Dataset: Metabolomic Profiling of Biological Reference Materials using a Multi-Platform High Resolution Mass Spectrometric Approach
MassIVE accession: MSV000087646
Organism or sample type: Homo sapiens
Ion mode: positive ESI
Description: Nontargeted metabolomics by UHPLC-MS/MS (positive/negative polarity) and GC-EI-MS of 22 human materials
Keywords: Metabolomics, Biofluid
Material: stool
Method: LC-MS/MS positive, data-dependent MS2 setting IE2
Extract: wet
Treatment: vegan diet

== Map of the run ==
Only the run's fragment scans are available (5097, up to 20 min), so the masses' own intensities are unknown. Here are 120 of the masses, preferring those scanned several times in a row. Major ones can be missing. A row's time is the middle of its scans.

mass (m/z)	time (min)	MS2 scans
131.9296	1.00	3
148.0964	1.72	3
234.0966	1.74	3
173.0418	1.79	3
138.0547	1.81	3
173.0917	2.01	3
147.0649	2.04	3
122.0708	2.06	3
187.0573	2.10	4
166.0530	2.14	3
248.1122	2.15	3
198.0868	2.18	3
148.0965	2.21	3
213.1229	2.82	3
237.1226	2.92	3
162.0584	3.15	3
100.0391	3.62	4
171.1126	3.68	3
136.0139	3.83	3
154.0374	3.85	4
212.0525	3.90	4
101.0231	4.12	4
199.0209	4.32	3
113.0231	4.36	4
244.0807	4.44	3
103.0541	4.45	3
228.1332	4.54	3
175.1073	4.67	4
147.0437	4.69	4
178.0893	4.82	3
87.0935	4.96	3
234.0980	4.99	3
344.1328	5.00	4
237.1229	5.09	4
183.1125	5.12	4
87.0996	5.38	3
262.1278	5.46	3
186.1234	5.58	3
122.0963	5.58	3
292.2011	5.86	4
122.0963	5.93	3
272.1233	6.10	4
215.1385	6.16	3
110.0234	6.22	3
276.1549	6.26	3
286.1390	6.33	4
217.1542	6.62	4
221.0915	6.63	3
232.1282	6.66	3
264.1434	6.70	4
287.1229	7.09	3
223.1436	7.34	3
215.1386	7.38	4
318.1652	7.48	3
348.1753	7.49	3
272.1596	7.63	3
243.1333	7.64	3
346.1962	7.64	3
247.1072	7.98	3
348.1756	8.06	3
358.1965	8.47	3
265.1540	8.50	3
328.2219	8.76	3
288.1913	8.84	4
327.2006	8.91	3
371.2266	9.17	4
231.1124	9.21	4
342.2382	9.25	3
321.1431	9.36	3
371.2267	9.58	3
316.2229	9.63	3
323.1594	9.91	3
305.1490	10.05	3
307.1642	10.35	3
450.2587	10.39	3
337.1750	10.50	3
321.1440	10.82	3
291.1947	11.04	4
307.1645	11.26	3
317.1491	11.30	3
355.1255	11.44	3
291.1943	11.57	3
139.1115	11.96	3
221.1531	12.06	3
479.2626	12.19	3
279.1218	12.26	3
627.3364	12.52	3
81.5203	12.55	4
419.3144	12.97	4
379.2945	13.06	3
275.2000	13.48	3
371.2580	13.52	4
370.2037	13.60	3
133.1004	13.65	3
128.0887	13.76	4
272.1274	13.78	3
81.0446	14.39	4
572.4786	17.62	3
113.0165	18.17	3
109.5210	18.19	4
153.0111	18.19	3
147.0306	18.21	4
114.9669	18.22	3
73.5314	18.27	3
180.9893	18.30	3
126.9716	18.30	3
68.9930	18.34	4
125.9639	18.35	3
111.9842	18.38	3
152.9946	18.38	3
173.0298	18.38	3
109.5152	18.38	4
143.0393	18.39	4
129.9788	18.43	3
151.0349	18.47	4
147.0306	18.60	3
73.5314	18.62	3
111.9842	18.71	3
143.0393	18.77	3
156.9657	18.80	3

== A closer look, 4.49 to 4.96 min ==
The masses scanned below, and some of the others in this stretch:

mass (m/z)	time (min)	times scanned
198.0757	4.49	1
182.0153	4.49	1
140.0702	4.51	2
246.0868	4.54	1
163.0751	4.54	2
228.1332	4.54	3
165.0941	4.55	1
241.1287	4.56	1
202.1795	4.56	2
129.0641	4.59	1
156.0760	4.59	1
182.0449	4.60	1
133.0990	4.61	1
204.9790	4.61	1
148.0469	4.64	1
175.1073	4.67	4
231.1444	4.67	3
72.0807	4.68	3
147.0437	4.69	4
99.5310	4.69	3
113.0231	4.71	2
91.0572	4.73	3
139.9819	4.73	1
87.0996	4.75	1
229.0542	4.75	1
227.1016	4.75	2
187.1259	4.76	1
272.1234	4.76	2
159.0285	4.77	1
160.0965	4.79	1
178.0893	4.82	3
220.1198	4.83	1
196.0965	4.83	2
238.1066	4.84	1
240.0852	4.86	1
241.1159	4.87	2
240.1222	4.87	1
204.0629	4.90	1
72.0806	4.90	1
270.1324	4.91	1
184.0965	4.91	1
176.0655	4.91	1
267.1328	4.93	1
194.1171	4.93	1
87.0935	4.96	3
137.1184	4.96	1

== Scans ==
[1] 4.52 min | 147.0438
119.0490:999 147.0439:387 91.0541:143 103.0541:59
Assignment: The ion is C9H7O2+. Possibly formed in the source. (p = 1.00).
Peaks:
  91.0541: C7H7+ (loss of C2O2)
  103.0541: C8H7+ (loss of CO2)
  119.0490: C8H7O+ (loss of CO)
  147.0439: precursor

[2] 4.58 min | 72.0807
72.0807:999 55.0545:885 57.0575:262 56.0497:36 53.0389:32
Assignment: The ion is C4H10N+. Possibly formed in the source. (p = 1.00).
Peaks:
  55.0545: C4H7+ (loss of NH3)
  56.0497: C3H6N+ (loss of CH4)
  72.0807: precursor

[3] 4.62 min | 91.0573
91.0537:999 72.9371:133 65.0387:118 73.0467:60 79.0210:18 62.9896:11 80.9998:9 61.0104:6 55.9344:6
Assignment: Mass differences fit H2O to 73.0467.

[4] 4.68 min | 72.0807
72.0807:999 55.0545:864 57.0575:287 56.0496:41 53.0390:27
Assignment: The ion is C4H10N+. (p = 1.00).
Peaks:
  55.0545: C4H7+ (loss of NH3)
  56.0496: C3H6N+ (loss of CH4)
  72.0807: precursor

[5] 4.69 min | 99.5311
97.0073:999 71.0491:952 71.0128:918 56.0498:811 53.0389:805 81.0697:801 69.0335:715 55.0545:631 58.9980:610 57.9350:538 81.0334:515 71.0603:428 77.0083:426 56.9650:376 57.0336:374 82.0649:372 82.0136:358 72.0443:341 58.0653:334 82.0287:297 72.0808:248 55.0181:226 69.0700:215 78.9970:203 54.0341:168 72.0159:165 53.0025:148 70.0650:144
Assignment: Unassigned.

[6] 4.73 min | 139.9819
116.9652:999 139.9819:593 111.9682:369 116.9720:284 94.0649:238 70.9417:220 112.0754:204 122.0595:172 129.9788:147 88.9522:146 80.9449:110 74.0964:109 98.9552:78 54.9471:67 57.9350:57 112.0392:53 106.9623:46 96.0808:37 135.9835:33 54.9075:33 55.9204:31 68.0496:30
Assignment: Reads as inorganic or metal-containing ion. (p = 0.80)

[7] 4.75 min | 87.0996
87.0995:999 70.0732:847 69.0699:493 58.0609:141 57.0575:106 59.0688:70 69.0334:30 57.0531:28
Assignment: The ion is C5H12N+. The selected precursor is its M+1 isotope peak.

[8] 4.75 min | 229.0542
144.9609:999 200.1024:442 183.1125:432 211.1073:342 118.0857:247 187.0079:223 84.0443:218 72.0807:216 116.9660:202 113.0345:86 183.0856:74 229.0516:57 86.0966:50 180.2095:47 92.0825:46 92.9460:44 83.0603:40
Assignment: Mass differences fit C3H6 to 187.0079.

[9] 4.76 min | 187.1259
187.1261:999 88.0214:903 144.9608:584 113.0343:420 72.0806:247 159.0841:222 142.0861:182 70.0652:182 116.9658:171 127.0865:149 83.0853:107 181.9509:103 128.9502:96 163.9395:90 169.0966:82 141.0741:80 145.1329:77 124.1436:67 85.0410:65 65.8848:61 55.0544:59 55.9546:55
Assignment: Ion formula probably C9H19N2S+. This scan alone may not settle the call.

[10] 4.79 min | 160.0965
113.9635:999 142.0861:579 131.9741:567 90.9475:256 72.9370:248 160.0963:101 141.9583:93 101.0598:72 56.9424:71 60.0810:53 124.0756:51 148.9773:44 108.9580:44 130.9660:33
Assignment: Ion formula probably C7H14NO3+. Another ion of the same compound would help confirm this. Some main peaks are unassigned, so the spectrum may be mixed.

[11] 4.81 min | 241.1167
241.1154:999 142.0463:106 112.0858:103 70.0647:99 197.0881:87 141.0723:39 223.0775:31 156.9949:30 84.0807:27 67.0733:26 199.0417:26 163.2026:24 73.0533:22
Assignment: Low-mass fragments fit 84.0807 C5H10N+, 70.0647 C4H8N+. Possible markers: 84.0807 (lysine or pipecolate immonium), 70.0647 (proline immonium).

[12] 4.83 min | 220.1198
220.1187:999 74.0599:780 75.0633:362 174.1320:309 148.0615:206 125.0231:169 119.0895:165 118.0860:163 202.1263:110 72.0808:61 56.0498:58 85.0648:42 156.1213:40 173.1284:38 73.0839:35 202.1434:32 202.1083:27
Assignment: [M+H]+ of C10H13N5O; best candidate, uncertain: Zeatin, CC(=CCNc1nc[nH]c2ncnc1-2)CO.

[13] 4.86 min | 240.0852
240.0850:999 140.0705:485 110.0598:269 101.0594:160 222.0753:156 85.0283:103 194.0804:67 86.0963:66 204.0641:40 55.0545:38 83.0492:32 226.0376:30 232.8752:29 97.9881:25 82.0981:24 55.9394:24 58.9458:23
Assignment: Mass differences fit H2O to 222.0753, CH2O2 to 194.0804. Low-mass fragments fit 140.0705 C7H10NO2+, 110.0598 C6H8NO+, 101.0594 C5H9O2+, 86.0963 C5H12N+, 85.0283 C4H5O2+, 83.0492 C5H7O+, 55.0545 C4H7+.

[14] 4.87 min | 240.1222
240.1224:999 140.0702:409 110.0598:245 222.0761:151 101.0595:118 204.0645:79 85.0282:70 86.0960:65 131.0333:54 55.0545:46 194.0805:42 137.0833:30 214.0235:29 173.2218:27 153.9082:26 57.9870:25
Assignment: Ion formula probably C12H18NO4+. (p = 0.58).
Peaks:
  55.0545: C4H7+
  85.0282: C4H5O2+
  86.0960: C5H12N+
  101.0595: C5H9O2+
  110.0598: C6H8NO+
  131.0333: C5H7O4+
  140.0702: C7H10NO2+
  194.0805: C10H12NO3+ (loss of C2H6O)
  240.1224: precursor

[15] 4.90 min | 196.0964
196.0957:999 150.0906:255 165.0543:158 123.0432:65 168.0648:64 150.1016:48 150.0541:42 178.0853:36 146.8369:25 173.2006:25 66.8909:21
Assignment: [M+H]+ of C10H13NO3; best candidate, uncertain: N-Methyltyrosine, CNC(Cc1ccc(O)cc1)C(=O)O. (p = 0.53).
Peaks:
  123.0432: C7H7O2+ (loss of C3H7NO)
  150.0541: C8H8NO2+ (loss of C2H6O)
  150.0906: C9H12NO+ (loss of CH2O2)
  165.0543: C9H9O3+ (loss of CH5N)
  168.0648: C8H10NO3+ (loss of C2H4)
  178.0853: C10H12NO2+ (loss of H2O)
  196.0957: precursor
Structure candidates for C10H13NO3 [M+H]+, most likely first:
  N-Methyltyrosine, CNC(Cc1ccc(O)cc1)C(=O)O (0.53)
  something else (0.47)

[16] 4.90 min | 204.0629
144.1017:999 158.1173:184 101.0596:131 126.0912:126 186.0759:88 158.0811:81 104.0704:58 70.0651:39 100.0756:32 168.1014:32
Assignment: The ion is C9H11NNaO3+. Another ion of the same compound would help confirm this.

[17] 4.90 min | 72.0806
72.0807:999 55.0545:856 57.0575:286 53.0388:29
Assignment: Ion C4H10N+, likely [M+H]+ of C4H9N; structure open. (p = 0.92).
Peaks:
  55.0545: C4H7+ (loss of NH3)
  72.0807: precursor
Structure candidates, most likely first:
  Pyrrolidine, C1CCNC1 as [M+H]+ (0.19)
  1-amino-2-methylpropan-2-ol, CC(C)(O)CN as [M+H-H2O]+ (0.05)
  something else (0.76)

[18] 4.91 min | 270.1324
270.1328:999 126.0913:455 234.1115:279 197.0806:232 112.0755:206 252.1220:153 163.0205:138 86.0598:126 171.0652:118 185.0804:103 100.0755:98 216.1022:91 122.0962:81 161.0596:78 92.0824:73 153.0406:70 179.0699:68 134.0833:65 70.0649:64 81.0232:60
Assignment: Formula C13H19NO5 ([M+H]+), rings plus double bonds: 5. No structure assigned.
Peaks:
  70.0649: C4H8N+
  86.0598: C4H8NO+
  100.0755: C5H10NO+
  112.0755: C6H10NO+
  122.0962: C8H12N+
  126.0913: C7H12NO+
  161.0596: C10H9O2+
  171.0652: C8H11O4+ (loss of C5H9NO)
  179.0699: C10H11O3+ (loss of C3H9NO2)
  185.0804: C9H13O4+ (loss of C4H7NO)
  197.0806: C10H13O4+ (loss of C3H7NO)
  216.1022: C13H14NO2+ (loss of 3 H2O)
  234.1115: C13H16NO3+ (loss of 2 H2O)
  252.1220: C13H18NO4+ (loss of H2O)
  270.1328: precursor

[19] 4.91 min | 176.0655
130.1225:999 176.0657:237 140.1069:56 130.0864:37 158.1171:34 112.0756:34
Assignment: Unknown.

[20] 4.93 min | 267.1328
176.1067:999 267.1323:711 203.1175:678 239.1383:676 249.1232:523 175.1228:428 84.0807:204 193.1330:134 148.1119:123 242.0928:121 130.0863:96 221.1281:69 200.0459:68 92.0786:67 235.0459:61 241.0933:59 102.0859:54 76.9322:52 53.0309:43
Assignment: Ion formula probably C13H19N2O4+. This spectrum alone may not be enough to confirm it. (p = 0.62).
Peaks:
  84.0807: C5H10N+
  130.0863: C6H12NO2+
  148.1119: C10H14N+
  175.1228: C11H15N2+ (loss of C2H4O4)
  176.1067: C11H14NO+ (loss of C2H5NO3)
  193.1330: C11H17N2O+ (loss of C2H2O3)
  203.1175: C12H15N2O+ (loss of CH2O2 + H2O)
  221.1281: C12H17N2O2+ (loss of CH2O2)
  239.1383: C12H19N2O3+ (loss of CO)
  249.1232: C13H17N2O3+ (loss of H2O)
  267.1323: precursor

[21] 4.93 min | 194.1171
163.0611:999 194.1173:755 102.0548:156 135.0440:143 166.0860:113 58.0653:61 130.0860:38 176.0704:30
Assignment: Ion C11H16NO2+, likely [M+H]+ of C11H15NO2; structure open.

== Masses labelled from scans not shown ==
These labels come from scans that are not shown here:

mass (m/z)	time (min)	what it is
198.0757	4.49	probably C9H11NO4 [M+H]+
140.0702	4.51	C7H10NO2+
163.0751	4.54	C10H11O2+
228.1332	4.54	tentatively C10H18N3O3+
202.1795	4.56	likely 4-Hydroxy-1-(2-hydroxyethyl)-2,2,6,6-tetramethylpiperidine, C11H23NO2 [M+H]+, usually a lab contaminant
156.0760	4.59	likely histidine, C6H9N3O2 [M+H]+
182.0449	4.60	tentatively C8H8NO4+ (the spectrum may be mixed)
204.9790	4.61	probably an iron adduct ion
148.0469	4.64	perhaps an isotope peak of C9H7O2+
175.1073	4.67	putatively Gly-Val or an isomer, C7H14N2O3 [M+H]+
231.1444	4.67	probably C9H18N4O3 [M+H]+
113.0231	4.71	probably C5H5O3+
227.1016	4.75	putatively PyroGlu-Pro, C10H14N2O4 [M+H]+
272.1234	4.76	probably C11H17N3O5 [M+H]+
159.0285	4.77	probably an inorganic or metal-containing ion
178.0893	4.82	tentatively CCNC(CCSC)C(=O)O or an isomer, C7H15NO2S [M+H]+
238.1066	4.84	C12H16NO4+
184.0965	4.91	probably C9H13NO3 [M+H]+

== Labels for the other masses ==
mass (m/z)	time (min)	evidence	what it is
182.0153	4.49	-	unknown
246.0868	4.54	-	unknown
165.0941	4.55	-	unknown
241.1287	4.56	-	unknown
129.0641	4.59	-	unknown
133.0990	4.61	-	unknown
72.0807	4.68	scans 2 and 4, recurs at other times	C4H10N+ (perhaps background, or a peak's tail)
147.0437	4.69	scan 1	C9H7O2+
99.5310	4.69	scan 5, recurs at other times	unknown (perhaps background, or a peak's tail)
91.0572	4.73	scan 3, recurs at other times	unknown (perhaps background, or a peak's tail)
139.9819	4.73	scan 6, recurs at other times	probably an inorganic or metal-containing ion (perhaps background, or a peak's tail)
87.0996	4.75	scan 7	perhaps an isotope peak of C5H12N+
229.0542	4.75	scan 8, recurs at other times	unknown (perhaps background, or a peak's tail)
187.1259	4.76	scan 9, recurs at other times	tentatively C9H19N2S+ (perhaps background, or a peak's tail)
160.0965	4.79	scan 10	tentatively C7H14NO3+ (the spectrum may be mixed)
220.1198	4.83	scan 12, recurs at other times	tentatively Zeatin, C10H13N5O [M+H]+ (perhaps background, or a peak's tail)
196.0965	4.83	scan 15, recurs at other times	tentatively N-Methyltyrosine, C10H13NO3 [M+H]+ (perhaps background, or a peak's tail)
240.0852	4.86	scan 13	unknown
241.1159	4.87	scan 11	unknown
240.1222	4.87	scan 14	tentatively C12H18NO4+
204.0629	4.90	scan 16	probably C9H11NNaO3+
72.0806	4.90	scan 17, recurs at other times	probably C4H9N [M+H]+ (perhaps background, or a peak's tail)
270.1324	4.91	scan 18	probably C13H19NO5 [M+H]+
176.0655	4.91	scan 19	unknown
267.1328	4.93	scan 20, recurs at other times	tentatively C13H19N2O4+ (perhaps background, or a peak's tail)
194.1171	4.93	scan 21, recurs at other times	probably C11H15NO2 [M+H]+ (perhaps background, or a peak's tail)
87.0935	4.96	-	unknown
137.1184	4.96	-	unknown